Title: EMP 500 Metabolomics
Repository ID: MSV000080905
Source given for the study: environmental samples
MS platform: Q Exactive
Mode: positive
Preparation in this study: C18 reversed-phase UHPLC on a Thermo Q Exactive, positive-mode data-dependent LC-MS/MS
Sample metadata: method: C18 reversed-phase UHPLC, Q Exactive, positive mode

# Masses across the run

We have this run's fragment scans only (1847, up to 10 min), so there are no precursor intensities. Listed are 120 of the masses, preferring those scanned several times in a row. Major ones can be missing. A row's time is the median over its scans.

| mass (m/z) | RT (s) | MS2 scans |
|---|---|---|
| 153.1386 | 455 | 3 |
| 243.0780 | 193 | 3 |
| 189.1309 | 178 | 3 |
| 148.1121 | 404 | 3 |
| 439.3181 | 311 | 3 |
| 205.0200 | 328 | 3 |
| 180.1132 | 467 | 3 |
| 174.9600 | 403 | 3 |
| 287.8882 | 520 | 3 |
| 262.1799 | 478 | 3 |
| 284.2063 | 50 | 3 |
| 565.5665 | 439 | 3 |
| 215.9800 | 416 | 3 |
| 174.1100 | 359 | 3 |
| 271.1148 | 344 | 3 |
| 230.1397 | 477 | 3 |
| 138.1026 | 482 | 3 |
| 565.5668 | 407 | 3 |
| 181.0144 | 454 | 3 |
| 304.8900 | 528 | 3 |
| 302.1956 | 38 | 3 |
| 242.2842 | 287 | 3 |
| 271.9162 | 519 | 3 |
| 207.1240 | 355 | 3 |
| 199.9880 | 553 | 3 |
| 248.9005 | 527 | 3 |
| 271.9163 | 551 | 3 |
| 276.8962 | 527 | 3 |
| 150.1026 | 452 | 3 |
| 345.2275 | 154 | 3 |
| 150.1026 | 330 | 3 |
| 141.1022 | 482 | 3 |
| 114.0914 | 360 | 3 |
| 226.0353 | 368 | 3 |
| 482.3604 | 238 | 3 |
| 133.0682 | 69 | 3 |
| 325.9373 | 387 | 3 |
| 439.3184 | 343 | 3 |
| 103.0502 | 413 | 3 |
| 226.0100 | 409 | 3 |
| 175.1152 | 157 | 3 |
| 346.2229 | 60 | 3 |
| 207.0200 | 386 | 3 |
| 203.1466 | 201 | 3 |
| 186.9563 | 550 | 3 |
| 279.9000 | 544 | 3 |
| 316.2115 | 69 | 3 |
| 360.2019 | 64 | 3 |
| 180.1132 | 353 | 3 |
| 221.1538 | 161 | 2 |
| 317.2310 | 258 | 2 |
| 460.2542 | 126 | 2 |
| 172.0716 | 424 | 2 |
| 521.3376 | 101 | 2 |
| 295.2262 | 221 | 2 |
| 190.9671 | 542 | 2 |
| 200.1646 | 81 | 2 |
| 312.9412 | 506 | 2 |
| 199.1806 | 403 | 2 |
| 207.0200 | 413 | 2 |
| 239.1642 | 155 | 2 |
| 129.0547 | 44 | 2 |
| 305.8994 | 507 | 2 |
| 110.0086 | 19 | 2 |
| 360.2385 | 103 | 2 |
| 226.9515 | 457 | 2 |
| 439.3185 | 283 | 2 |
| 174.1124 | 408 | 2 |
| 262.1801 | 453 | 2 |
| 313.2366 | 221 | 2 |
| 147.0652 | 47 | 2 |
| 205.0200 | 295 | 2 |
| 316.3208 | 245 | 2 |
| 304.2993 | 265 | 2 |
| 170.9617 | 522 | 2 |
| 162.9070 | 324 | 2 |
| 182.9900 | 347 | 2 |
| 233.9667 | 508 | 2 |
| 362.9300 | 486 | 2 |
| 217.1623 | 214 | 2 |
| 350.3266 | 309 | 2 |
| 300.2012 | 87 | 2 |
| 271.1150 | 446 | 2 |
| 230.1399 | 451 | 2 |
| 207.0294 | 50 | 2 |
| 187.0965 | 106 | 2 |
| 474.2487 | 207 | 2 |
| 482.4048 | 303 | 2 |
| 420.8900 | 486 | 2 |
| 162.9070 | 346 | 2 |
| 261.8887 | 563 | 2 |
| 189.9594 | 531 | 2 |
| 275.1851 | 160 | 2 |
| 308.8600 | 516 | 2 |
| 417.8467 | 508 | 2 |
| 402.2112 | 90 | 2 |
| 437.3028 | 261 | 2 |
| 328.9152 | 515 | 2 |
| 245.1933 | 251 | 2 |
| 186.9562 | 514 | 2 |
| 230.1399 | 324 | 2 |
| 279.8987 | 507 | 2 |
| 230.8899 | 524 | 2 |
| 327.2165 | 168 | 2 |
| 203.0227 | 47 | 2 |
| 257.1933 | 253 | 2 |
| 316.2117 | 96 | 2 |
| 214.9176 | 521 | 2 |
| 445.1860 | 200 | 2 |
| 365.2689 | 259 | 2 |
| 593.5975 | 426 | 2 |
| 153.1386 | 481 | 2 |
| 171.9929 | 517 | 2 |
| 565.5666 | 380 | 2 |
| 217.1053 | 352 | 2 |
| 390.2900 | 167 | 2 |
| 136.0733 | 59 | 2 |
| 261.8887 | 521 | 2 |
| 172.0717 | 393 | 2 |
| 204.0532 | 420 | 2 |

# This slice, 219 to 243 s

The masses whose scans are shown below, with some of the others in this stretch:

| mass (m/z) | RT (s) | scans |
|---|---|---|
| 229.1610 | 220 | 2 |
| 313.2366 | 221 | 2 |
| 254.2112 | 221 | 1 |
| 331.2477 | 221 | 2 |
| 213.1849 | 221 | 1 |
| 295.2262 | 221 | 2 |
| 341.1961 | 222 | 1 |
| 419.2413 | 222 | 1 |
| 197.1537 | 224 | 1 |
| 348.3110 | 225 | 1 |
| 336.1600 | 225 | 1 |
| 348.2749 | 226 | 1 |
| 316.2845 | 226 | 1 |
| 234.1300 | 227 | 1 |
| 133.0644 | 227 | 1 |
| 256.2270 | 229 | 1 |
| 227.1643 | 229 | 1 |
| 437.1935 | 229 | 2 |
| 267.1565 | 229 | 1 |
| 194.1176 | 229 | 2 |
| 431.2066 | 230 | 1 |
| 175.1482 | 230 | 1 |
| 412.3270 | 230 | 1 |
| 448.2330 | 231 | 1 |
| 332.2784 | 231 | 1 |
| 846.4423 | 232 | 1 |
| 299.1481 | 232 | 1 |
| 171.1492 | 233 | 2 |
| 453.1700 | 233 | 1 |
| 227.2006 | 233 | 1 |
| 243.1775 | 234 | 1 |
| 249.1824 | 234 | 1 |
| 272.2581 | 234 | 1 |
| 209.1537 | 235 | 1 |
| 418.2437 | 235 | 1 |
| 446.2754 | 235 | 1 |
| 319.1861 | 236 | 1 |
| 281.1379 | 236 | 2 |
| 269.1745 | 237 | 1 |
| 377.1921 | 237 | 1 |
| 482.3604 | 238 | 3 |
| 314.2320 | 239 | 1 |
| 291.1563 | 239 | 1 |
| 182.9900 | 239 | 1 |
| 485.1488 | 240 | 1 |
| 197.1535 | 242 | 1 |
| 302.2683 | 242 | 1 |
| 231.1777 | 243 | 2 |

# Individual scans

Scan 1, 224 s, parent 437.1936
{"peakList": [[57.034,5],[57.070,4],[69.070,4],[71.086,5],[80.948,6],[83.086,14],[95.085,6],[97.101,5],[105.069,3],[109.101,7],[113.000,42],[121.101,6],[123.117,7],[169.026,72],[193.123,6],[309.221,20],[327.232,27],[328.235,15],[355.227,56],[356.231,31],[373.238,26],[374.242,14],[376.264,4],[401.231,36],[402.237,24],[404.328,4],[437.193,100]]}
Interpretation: Ion formula probably C24H30NaO6+. This scan alone may not settle the call.

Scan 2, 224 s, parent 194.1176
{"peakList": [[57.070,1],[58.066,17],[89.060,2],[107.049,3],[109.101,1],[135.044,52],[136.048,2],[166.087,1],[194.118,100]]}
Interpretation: C11H16NO2+; most likely C11H16NO2 as [M]+. No structure assigned. Confidence 0.88.
Peak assignments: 194.118 precursor | 135.044 C8H7O2+ (C3H9N lost) | 107.049 C7H7O+ (C4H9NO lost) | 58.066 C3H8N+
Candidates for C11H16NO2 [M]+, with the chance of each: (4-carboxyphenyl)methyl-trimethylazanium, C[N+](C)(C)Cc1ccc(C(=O)O)cc1 (0.57) | (3-carboxyphenyl)methyl-trimethylazanium, C[N+](C)(C)Cc1cccc(C(=O)O)c1 (0.06) | none of these (0.37)

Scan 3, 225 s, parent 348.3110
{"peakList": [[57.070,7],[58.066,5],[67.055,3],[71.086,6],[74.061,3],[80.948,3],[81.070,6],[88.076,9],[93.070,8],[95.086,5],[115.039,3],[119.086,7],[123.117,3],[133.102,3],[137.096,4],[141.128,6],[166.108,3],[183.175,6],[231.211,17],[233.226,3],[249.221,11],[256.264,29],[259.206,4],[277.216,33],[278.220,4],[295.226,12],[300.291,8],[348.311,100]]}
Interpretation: Composition C19H42NO4+; not identified further. This scan alone may not settle the call. Confidence 0.95.
Peak assignments: 348.311 precursor | 300.291 C18H38NO2+ (CH4O2 lost) | 256.264 C16H34NO+ (C3H8O3 lost) | 249.221 C17H29O+ | 233.226 C17H29+ | 231.211 C17H27+ | 183.175 C12H23O+ | 166.108 C6H16NO4+ | 141.128 C9H17O+ | 137.096 C9H13O+ | 133.102 C10H13+ | 123.117 C9H15+ | 119.086 C9H11+ | 115.039 C5H7O3+ | 95.086 C7H11+ | 93.070 C7H9+ | 88.076 C4H10NO+ | 81.070 C6H9+ | 74.061 C3H8NO+ | 71.086 C5H11+ | 67.055 C5H7+ | 58.066 C3H8N+ | 57.070 C4H9+

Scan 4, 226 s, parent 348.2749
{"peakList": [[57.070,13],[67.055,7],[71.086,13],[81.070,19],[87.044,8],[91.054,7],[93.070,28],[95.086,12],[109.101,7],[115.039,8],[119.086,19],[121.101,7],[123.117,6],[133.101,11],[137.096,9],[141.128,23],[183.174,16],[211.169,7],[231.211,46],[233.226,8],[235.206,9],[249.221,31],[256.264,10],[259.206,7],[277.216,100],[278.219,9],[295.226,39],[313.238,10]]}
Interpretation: A weak lead: FA 18:1;O3, C18H34O5, [M+NH4]+. Confidence 0.50.
Peak assignments: 313.238 C18H33O4+ (H2O + NH3 lost) | 295.226 C18H31O3+ (2 H2O + NH3 lost) | 277.216 C18H29O2+ | 259.206 C18H27O+ | 256.264 C16H34NO+ (C2H4O4 lost) | 249.221 C17H29O+ | 235.206 C16H27O+ | 233.226 C17H29+ | 231.211 C17H27+ | 183.174 C12H23O+ | 141.128 C9H17O+ | 137.096 C9H13O+ | 133.101 C10H13+ | 123.117 C9H15+ | 121.101 C9H13+ | 119.086 C9H11+ | 115.039 C5H7O3+ | 109.101 C8H13+ | 95.086 C7H11+ | 93.070 C7H9+ | 91.054 C7H7+ | 87.044 C4H7O2+ | 81.070 C6H9+ | 71.086 C5H11+ | 67.055 C5H7+ | 57.070 C4H9+

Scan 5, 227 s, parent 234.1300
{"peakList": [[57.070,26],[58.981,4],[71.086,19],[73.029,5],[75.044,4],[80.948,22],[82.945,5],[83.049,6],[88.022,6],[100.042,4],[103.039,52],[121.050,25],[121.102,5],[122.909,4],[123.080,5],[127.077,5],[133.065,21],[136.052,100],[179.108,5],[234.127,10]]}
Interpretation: Low-mass fragments fit 121.102 C9H13+, 71.086 C5H11+, 57.070 C4H9+. Formula: undetermined. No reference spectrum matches.

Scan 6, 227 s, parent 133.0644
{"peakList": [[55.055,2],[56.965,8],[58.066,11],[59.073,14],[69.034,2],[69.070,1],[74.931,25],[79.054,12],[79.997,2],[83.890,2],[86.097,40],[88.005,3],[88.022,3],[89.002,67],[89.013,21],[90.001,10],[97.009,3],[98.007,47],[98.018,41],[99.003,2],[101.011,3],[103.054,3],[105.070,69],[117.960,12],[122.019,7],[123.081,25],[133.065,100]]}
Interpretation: Neutral losses: CO to 105.070. Low-mass fragments fit 105.070 C8H9+, 86.097 C5H12N+, 79.054 C6H7+, 58.066 C3H8N+. Possible markers: 86.097 (leucine or isoleucine immonium). Formula: undetermined. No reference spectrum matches.

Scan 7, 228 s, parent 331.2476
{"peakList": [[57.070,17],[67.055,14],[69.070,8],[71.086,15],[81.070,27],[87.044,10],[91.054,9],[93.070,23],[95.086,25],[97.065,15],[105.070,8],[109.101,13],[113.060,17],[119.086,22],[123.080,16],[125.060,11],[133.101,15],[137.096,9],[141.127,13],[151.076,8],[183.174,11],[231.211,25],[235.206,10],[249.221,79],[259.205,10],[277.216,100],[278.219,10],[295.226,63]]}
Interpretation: Elutes with scan 4, and the two masses fit one molecule, C18H34O5, as [M+NH4]+ there and [M+H]+ here. A weak lead: FA 18:1;O3, C18H34O5, [M+H]+. Confidence 0.50.
Peak assignments: 295.226 C18H31O3+ (2 H2O lost) | 277.216 C18H29O2+ (3 H2O lost) | 259.205 C18H27O+ | 249.221 C17H29O+ | 235.206 C16H27O+ | 231.211 C17H27+ | 183.174 C12H23O+ | 151.076 C9H11O2+ | 141.127 C9H17O+ | 137.096 C9H13O+ | 133.101 C10H13+ | 125.060 C7H9O2+ | 123.080 C8H11O+ | 119.086 C9H11+ | 113.060 C6H9O2+ | 109.101 C8H13+ | 105.070 C8H9+ | 97.065 C6H9O+ | 95.086 C7H11+ | 93.070 C7H9+ | 91.054 C7H7+ | 87.044 C4H7O2+ | 81.070 C6H9+ | 71.086 C5H11+ | 69.070 C5H9+ | 67.055 C5H7+ | 57.070 C4H9+

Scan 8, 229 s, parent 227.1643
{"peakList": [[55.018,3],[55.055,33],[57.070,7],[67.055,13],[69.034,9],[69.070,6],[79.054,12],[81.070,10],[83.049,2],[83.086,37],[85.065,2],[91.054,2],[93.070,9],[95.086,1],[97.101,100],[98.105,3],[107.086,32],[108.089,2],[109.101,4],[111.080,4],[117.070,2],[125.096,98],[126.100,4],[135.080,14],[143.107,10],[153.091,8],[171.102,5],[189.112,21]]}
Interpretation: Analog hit: Azelaic acid | O=C(O)CCCCCCCC(=O)O | [M+H-H2O]+ | delta +56.0626 | +C4H8. That gives C13H23O3+. Likely change: C4H8 more (longer chain). Treat the relationship as a lead only.
Peak assignments: 171.102 C9H15O3+ (C4H8 lost) | 143.107 C8H15O2+ (C5H8O lost) | 125.096 C8H13O+ | 111.080 C7H11O+ | 109.101 C8H13+ | 107.086 C8H11+ | 97.101 C7H13+ | 95.086 C7H11+ | 93.070 C7H9+ | 91.054 C7H7+ | 83.086 C6H11+ | 83.049 C5H7O+ | 81.070 C6H9+ | 79.054 C6H7+ | 69.070 C5H9+ | 69.034 C4H5O+ | 67.055 C5H7+ | 55.055 C4H7+ | 55.018 C3H3O+

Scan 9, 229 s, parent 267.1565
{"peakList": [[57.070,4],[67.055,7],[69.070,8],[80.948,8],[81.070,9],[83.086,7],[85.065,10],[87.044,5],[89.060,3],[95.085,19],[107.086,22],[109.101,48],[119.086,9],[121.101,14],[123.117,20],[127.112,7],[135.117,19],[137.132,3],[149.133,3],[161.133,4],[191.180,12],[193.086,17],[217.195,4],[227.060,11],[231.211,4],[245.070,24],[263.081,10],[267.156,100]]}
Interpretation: Composition C13H24NaO4+; not identified further. Another ion of the same compound would help confirm this. Confidence 0.92.
Peak assignments: 267.156 precursor | 161.133 C12H17+ | 149.133 C11H17+ | 137.132 C10H17+ | 135.117 C10H15+ | 127.112 C8H15O+ | 123.117 C9H15+ | 121.101 C9H13+ | 119.086 C9H11+ | 109.101 C8H13+ | 107.086 C8H11+ | 95.085 C7H11+ | 89.060 C4H9O2+ | 87.044 C4H7O2+ | 85.065 C5H9O+ | 83.086 C6H11+ | 81.070 C6H9+ | 69.070 C5H9+ | 67.055 C5H7+ | 57.070 C4H9+

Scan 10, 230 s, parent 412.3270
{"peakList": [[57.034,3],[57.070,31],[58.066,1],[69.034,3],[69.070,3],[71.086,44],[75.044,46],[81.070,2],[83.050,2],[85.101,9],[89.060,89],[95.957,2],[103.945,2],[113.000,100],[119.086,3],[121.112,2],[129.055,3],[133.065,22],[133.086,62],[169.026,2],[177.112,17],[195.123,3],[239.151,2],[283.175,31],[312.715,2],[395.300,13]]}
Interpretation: C20H46NO7+; most likely C20H42O7 as [M+NH4]+. No structure assigned. Confidence 0.75.
Peak assignments: 395.300 C20H43O7+ (NH3 lost) | 283.175 C12H27O7+ | 177.112 C8H17O4+ | 133.086 C6H13O3+ | 133.065 C9H9O+ | 89.060 C4H9O2+ | 85.101 C6H13+ | 75.044 C3H7O2+ | 71.086 C5H11+ | 57.070 C4H9+
Candidates for C20H42O7 [M+NH4]+, with the chance of each: CCCCCCCCOCCOCCOCCOCCOCCOCCO (0.42) | CCCCCCC(C)OCCOCCOCCOCCOCCOCCO (0.05) | CCCCC(CC)COCCOCCOCCOCCOCCOCCO (0.03) | CCCCCCCCC(O)COCCOCCOCCOCCOCCO (0.03) | none of these (0.47)

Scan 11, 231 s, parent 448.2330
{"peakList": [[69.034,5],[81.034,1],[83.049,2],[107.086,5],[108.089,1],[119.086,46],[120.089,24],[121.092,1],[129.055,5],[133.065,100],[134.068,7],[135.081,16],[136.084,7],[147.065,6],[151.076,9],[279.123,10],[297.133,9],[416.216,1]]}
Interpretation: C24H34NO7+; most likely C24H30O7 as [M+NH4]+. No structure assigned. Confidence 0.77.
Peak assignments: 297.133 C15H21O6+ | 279.123 C15H19O5+ | 151.076 C9H11O2+ | 147.065 C6H11O4+ | 135.081 C9H11O+ | 133.065 C9H9O+ | 129.055 C6H9O3+ | 119.086 C9H11+ | 107.086 C8H11+ | 69.034 C4H5O+

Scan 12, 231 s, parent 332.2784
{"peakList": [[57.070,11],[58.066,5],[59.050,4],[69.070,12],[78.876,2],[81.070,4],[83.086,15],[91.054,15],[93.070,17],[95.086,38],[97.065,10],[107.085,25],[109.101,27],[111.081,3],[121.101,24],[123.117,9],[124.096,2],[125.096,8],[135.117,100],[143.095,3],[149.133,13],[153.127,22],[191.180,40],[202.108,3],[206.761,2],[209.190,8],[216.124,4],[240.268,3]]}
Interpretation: C18H38NO4+; most likely C18H34O4 as [M+NH4]+. No structure assigned. Confidence 0.89.
Peak assignments: 153.127 C10H17O+ | 149.133 C11H17+ | 135.117 C10H15+ | 125.096 C8H13O+ | 123.117 C9H15+ | 121.101 C9H13+ | 109.101 C8H13+ | 107.085 C8H11+ | 97.065 C6H9O+ | 95.086 C7H11+ | 93.070 C7H9+ | 91.054 C7H7+ | 83.086 C6H11+ | 81.070 C6H9+ | 69.070 C5H9+ | 59.050 C3H7O+ | 57.070 C4H9+
Candidates for C18H34O4 [M+NH4]+, with the chance of each: CC(C)CC(C)(C#CC(C)(CC(C)C)OCCO)OCCO (0.29) | none of these (0.71)

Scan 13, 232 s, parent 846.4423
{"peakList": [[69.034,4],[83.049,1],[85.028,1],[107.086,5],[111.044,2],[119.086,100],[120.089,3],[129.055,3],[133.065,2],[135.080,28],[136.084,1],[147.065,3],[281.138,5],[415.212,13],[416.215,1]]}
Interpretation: Ion formula probably C48H64NO12+. Another ion of the same compound would help confirm this. Confidence 0.70.
Peak assignments: 415.212 C24H31O6+ | 281.138 C15H21O5+ | 135.080 C9H11O+ | 119.086 C9H11+ | 107.086 C8H11+ | 69.034 C4H5O+

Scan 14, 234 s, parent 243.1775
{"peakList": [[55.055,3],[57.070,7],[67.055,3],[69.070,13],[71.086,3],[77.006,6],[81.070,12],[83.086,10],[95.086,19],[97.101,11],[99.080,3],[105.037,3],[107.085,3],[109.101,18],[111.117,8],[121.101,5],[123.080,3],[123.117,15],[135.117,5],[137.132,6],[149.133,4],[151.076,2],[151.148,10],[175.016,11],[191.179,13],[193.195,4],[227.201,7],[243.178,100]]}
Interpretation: C14H27OS+; most likely C14H26OS as [M+H]+. No structure assigned. This scan alone may not settle the call. Confidence 0.71.
Peak assignments: 243.178 precursor | 193.195 C14H25+ (H2OS lost) | 191.179 C14H23+ | 151.148 C11H19+ (C3H8OS lost) | 149.133 C11H17+ | 137.132 C10H17+ | 135.117 C10H15+ | 123.117 C9H15+ | 123.080 C8H11O+ | 121.101 C9H13+ | 111.117 C8H15+ | 109.101 C8H13+ | 107.085 C8H11+ | 105.037 C4H9OS+ | 99.080 C6H11O+ | 97.101 C7H13+ | 95.086 C7H11+ | 83.086 C6H11+ | 81.070 C6H9+ | 77.006 C2H5OS+ | 71.086 C5H11+ | 69.070 C5H9+ | 67.055 C5H7+ | 57.070 C4H9+ | 55.055 C4H7+

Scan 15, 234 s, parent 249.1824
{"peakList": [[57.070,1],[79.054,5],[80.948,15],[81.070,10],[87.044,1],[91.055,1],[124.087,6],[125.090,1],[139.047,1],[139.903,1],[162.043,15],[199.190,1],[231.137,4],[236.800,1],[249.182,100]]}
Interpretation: Composition C14H26NaO2+; not identified further. Another ion of the same compound would help confirm this.

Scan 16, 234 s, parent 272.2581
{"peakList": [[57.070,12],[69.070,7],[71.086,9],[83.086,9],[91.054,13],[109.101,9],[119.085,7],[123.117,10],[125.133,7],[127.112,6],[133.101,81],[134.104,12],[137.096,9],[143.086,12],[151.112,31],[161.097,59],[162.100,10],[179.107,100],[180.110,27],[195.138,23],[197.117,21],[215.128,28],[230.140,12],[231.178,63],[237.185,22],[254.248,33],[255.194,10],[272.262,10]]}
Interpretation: Ion formula probably C16H34NO2+. Some main peaks are unassigned, so the spectrum may be mixed.

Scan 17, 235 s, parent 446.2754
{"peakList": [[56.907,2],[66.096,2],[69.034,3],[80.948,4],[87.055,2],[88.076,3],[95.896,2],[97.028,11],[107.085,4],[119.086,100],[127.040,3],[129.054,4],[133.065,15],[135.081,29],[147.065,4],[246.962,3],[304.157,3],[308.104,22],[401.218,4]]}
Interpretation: Ion formula probably C22H40NO8+. Another ion of the same compound would help confirm this. Confidence 0.74.
Peak assignments: 147.065 C6H11O4+ | 135.081 C9H11O+ | 133.065 C9H9O+ | 129.054 C6H9O3+ | 119.086 C9H11+ | 97.028 C5H5O2+

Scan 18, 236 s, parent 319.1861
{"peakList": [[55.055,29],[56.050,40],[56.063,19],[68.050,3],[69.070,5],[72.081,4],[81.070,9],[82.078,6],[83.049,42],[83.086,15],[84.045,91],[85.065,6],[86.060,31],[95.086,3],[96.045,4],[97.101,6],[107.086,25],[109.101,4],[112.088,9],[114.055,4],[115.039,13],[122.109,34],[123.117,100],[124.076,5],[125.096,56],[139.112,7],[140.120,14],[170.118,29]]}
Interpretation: C14H27N2O6+; most likely C14H23NO6 as [M+NH4]+. No structure assigned. Another ion of the same compound would help confirm this. Confidence 0.83.
Peak assignments: 170.118 C9H16NO2+ | 139.112 C9H15O+ | 125.096 C8H13O+ | 124.076 C7H10NO+ | 123.117 C9H15+ | 115.039 C5H7O3+ | 107.086 C8H11+ | 97.101 C7H13+ | 86.060 C4H8NO+ | 85.065 C5H9O+ | 84.045 C4H6NO+ | 83.086 C6H11+ | 83.049 C5H7O+ | 81.070 C6H9+ | 72.081 C4H10N+ | 69.070 C5H9+ | 56.050 C3H6N+ | 55.055 C4H7+

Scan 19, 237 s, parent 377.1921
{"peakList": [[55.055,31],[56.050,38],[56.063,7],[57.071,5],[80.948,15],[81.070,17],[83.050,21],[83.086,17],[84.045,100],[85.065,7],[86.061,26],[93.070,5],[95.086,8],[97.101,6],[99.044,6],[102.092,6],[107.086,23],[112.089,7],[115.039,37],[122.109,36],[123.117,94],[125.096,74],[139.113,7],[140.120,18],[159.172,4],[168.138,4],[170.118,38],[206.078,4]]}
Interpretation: Ion formula probably C19H30NaO6+. This scan alone may not settle the call. Confidence 0.77.
Peak assignments: 139.113 C9H15O+ | 125.096 C8H13O+ | 123.117 C9H15+ | 115.039 C5H7O3+ | 107.086 C8H11+ | 99.044 C5H7O2+ | 97.101 C7H13+ | 95.086 C7H11+ | 93.070 C7H9+ | 85.065 C5H9O+ | 83.086 C6H11+ | 83.050 C5H7O+ | 81.070 C6H9+ | 57.071 C4H9+ | 55.055 C4H7+

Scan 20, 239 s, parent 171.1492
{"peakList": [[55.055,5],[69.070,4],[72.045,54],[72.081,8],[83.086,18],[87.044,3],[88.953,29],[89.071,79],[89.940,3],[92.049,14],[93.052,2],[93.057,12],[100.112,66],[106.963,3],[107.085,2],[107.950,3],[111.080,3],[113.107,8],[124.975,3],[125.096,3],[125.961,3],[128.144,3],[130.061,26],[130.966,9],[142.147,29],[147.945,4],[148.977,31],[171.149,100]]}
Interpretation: C9H19N2O+; most likely C9H18N2O as [M+H]+. No structure assigned. Confidence 0.89.
Peak assignments: 171.149 precursor | 113.107 C6H13N2+ (C3H6O lost) | 111.080 C7H11O+ (C2H8N2 lost) | 100.112 C6H14N+ (C3H5NO lost) | 93.057 C6H7N+• | 92.049 C6H6N+ | 89.071 C3H9N2O+ (C6H10 lost) | 83.086 C6H11+ (C3H8N2O lost) | 72.081 C4H10N+ (C5H9NO lost) | 72.045 C3H6NO+ (C6H13N lost) | 69.070 C5H9+ | 55.055 C4H7+
Candidates for C9H18N2O [M+H]+, with the chance of each: 3-Cyclohexyl-1,1-dimethylurea, CN(C)C(=O)NC1CCCCC1 (0.32) | 1-Cyclohexyl-3-ethylurea, CCNC(=O)NC1CCCCC1 (0.04) | none of these (0.64)

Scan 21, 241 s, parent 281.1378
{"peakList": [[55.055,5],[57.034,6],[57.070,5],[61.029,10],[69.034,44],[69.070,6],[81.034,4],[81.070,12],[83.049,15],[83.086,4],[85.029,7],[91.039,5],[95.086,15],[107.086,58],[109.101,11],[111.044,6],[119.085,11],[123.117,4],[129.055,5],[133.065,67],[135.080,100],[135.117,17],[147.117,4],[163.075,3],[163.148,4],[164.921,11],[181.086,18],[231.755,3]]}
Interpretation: Composition C15H21O5+; not identified further. Confidence 0.98.
Peak assignments: 181.086 C10H13O3+ | 147.117 C11H15+ | 135.117 C10H15+ | 135.080 C9H11O+ | 133.065 C9H9O+ | 129.055 C6H9O3+ | 123.117 C9H15+ | 119.085 C9H11+ | 111.044 C6H7O2+ | 109.101 C8H13+ | 107.086 C8H11+ | 95.086 C7H11+ | 91.039 C3H7O3+ | 85.029 C4H5O2+ | 83.086 C6H11+ | 83.049 C5H7O+ | 81.070 C6H9+ | 81.034 C5H5O+ | 69.070 C5H9+ | 69.034 C4H5O+ | 61.029 C2H5O2+ | 57.070 C4H9+ | 57.034 C3H5O+ | 55.055 C4H7+

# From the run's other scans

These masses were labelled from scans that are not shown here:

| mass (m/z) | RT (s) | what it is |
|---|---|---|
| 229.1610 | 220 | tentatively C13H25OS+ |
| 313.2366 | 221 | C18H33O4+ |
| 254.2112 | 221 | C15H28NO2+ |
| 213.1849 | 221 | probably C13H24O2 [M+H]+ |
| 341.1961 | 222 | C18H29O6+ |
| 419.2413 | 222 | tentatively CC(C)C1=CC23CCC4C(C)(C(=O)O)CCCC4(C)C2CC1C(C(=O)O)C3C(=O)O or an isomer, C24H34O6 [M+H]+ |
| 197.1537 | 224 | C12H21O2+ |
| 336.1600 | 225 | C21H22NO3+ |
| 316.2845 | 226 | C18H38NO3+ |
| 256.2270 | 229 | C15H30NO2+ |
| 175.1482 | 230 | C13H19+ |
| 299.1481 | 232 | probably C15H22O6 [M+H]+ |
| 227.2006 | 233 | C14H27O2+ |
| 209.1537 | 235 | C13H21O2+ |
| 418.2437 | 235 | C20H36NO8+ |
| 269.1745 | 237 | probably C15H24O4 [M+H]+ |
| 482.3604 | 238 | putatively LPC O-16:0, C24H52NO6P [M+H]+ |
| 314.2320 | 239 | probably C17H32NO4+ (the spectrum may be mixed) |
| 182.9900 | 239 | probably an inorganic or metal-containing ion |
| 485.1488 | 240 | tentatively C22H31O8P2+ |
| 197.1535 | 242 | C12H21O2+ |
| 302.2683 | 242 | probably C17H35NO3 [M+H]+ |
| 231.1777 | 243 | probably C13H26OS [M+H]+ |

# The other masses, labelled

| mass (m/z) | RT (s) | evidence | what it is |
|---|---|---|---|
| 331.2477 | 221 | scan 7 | tentatively FA 18:1;O3, C18H34O5 [M+H]+ |
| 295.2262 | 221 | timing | probably [M+H-2H2O]+ of the molecule that gives 331.2477 (tentatively FA 18:1;O3) |
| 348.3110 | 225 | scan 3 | probably C19H42NO4+ |
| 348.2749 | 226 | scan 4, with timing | probably [M+NH4]+ of the molecule that gives 331.2477 (tentatively FA 18:1;O3) |
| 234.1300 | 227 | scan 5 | unassigned |
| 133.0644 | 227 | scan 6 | unassigned |
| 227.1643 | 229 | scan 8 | C13H23O3+ |
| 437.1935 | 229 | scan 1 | tentatively C24H30NaO6+ |
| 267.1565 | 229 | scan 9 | probably C13H24NaO4+ |
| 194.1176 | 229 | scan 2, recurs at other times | probably C11H16NO2 [M]+ (perhaps background, or a peak's tail) |
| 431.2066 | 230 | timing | probably [M+H]+ of the molecule that gives 448.2330 (C24H30O7) |
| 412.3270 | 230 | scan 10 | probably C20H42O7 [M+NH4]+ |
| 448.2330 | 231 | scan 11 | probably C24H30O7 [M+NH4]+ |
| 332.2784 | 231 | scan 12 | probably C18H34O4 [M+NH4]+ |
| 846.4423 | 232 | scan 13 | tentatively C48H64NO12+ |
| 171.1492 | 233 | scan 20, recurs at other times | probably C9H18N2O [M+H]+ (perhaps background, or a peak's tail) |
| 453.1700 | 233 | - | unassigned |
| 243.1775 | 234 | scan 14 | probably C14H26OS [M+H]+ |
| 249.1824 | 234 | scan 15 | probably C14H26NaO2+ |
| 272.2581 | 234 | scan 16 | tentatively C16H34NO2+ (the spectrum may be mixed) |
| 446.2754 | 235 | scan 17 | tentatively C22H40NO8+ |
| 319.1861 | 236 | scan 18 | probably C14H23NO6 [M+NH4]+ |
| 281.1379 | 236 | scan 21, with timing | probably [M+H-H2O]+ of the molecule that gives 299.1481 (C15H22O6) |
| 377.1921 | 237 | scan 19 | tentatively C19H30NaO6+ |
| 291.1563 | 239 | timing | probably [M+Na]+ of the molecule that gives 269.1745 (C15H24O4) |

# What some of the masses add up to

- At 221 s, 3 masses probably come from one molecule, tentatively FA 18:1;O3 (C18H34O5): 331.2477 [M+H]+, 348.2749 [M+NH4]+ and 295.2262 [M+H-2H2O]+.
- At 231 s, 2 masses probably come from one molecule, C24H30O7: 448.2330 [M+NH4]+ and 431.2066 [M+H]+.
- At 232 s, 2 masses probably come from one molecule, C15H22O6: 299.1481 [M+H]+ and 281.1379 [M+H-H2O]+.
- At 237 s, 2 masses probably come from one molecule, C15H24O4: 269.1745 [M+H]+ and 291.1563 [M+Na]+.